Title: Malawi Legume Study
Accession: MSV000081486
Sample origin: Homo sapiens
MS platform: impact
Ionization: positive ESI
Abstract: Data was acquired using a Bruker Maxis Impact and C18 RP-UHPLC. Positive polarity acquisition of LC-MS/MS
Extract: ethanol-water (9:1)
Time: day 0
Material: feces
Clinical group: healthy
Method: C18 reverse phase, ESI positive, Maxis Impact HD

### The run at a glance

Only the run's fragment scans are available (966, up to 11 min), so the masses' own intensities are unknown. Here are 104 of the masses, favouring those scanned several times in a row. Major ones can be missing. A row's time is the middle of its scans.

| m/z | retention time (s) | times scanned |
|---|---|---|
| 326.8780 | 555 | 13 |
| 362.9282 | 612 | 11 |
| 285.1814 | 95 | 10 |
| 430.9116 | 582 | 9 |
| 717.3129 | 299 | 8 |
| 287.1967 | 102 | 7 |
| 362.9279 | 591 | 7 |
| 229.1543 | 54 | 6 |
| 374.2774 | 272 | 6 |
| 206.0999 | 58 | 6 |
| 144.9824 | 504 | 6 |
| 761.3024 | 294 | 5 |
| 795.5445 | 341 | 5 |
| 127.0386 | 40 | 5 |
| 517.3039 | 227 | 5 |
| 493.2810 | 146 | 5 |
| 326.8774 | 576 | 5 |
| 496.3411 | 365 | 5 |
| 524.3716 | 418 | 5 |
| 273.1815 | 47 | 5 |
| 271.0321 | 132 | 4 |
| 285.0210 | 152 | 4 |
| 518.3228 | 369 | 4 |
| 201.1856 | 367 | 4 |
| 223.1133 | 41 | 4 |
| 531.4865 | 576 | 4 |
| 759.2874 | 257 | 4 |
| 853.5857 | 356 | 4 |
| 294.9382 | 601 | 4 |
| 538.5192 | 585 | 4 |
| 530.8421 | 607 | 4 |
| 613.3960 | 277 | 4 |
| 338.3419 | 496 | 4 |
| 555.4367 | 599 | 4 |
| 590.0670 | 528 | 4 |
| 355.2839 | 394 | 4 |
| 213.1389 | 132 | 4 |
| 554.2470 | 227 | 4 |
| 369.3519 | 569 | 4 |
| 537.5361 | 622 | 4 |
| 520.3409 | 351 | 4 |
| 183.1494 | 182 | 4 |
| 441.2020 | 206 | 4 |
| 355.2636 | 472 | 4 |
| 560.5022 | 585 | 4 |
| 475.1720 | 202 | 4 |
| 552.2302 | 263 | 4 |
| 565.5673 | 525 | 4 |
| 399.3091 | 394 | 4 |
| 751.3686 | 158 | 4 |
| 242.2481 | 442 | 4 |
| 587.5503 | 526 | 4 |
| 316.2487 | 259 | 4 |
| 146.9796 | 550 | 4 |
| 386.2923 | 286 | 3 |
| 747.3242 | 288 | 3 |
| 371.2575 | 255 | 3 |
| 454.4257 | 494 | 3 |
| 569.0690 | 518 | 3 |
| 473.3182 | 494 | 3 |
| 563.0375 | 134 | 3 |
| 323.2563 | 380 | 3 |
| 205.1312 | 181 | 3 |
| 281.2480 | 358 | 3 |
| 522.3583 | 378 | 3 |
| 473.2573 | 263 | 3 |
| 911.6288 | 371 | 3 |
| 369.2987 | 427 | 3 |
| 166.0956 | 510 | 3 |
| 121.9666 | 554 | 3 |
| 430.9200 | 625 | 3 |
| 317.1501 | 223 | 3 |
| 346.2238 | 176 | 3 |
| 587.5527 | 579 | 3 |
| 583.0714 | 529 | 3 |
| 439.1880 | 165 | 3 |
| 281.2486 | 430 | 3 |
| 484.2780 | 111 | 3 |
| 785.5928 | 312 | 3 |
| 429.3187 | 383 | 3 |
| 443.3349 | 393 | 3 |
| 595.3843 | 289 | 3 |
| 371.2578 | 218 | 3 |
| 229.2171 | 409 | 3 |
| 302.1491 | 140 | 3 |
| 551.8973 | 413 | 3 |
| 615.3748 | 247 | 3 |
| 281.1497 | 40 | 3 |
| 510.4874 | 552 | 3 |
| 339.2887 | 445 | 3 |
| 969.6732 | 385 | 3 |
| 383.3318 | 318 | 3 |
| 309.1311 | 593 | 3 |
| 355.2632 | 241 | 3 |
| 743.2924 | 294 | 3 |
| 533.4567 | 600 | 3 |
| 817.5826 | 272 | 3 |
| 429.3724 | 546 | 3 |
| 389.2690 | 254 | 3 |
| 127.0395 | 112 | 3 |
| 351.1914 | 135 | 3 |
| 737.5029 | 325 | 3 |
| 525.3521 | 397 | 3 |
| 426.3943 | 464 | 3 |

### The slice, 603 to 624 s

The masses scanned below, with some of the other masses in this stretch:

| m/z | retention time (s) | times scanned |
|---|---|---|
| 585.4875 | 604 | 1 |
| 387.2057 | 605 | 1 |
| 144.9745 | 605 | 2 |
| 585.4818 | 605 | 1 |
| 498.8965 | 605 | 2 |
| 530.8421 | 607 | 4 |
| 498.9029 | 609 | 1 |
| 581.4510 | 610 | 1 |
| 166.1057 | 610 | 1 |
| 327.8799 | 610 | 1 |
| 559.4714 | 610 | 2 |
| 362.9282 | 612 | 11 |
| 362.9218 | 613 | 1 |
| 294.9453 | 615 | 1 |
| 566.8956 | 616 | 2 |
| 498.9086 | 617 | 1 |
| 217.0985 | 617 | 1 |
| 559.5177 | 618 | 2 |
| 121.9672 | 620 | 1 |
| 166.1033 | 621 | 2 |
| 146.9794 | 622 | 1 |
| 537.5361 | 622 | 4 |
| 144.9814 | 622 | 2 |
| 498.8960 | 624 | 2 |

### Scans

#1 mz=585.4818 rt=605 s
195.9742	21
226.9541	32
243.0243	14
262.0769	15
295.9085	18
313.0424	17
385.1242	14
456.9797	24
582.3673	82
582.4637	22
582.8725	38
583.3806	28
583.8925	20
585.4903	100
Best ion formula, uncertain: C36H66NaO4+. This scan alone may not settle the call. Some main peaks are unassigned, so the spectrum may be mixed.

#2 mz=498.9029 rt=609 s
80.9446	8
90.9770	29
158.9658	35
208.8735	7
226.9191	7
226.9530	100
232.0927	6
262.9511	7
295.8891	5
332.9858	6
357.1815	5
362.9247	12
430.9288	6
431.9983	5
Likely salt cluster ion. This scan alone may not settle the call.

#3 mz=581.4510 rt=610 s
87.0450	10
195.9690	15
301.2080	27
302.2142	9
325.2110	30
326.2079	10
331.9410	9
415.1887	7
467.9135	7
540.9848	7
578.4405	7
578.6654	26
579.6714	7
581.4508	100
Best ion formula, uncertain: C36H62NaO4+. This scan alone may not settle the call.

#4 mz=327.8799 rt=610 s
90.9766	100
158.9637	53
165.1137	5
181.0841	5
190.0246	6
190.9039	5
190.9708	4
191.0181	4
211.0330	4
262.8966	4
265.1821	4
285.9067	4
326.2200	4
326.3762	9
Likely inorganic or metal-containing ion.

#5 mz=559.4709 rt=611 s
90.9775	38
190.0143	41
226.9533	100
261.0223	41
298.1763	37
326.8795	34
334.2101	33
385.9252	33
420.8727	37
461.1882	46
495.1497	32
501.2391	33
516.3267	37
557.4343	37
Best ion formula, uncertain: C36H63O4+. This scan alone may not settle the call.

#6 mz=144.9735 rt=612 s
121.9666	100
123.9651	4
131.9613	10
Likely inorganic or metal-containing ion.

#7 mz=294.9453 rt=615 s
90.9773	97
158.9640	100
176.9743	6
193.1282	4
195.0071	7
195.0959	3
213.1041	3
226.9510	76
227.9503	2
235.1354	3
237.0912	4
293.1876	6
Likely inorganic or metal-containing ion.

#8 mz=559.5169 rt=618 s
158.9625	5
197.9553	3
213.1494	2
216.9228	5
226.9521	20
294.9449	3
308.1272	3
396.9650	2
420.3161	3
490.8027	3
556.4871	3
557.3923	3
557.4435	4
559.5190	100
Best ion formula, uncertain: C34H68N2NaO2+. This ion alone may not settle the call.

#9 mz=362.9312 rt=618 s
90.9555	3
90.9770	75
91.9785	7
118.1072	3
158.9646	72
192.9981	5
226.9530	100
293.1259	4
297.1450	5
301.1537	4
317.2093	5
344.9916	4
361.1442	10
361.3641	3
Likely salt cluster ion: C2H9O10SNa6+.

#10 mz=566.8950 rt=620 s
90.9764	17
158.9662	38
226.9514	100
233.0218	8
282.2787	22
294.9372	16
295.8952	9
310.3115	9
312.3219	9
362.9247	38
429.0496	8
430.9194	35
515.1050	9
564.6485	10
Likely inorganic or metal-containing ion. This scan alone may not settle the call.

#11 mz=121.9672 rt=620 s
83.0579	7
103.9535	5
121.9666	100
Likely inorganic or metal-containing ion. This scan alone may not settle the call.

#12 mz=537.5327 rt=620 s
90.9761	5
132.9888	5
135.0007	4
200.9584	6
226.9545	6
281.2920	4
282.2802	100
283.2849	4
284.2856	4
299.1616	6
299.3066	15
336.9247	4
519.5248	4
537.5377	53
Best ion formula, uncertain: C34H69N2O2+.
Possible structures for C34H68N2O2 [M+H]+ (probability): N-[2-(hexadecanoylamino)ethyl]hexadecanamide, CCCCCCCCCCCCCCCC(=O)NCCNC(=O)CCCCCCCCCCCCCCC: 0.39 | not listed: 0.61
Assigned peaks: 282.2802 C18H36NO+ | 299.3066 C18H39N2O+ | 537.5377 C34H69N2O2+ (precursor)

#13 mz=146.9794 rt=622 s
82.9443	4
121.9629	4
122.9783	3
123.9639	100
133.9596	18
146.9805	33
Likely inorganic or metal-containing ion.

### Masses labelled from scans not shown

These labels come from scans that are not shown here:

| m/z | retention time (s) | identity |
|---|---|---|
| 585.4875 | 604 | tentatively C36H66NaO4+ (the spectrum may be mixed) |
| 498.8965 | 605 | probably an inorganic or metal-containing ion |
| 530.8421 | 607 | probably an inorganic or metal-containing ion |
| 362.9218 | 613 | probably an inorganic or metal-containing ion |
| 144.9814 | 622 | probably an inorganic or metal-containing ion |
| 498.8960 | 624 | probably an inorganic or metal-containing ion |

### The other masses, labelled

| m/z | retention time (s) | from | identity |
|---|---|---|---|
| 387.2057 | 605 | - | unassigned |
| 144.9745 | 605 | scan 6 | probably an inorganic or metal-containing ion |
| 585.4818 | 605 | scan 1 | tentatively C36H66NaO4+ (the spectrum may be mixed) |
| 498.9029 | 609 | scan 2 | probably a salt cluster ion |
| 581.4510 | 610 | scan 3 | tentatively C36H62NaO4+ |
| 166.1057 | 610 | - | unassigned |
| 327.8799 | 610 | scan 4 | probably an inorganic or metal-containing ion |
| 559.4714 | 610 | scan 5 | tentatively C36H63O4+ |
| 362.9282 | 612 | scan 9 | probably a salt cluster ion |
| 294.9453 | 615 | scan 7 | probably an inorganic or metal-containing ion |
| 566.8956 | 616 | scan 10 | probably an inorganic or metal-containing ion |
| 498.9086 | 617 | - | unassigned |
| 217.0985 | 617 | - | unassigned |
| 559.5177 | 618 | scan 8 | tentatively C34H68N2NaO2+ |
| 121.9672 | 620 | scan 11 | probably an inorganic or metal-containing ion |
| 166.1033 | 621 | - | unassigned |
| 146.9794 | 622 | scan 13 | probably an inorganic or metal-containing ion |
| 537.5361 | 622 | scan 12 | tentatively C34H69N2O2+ |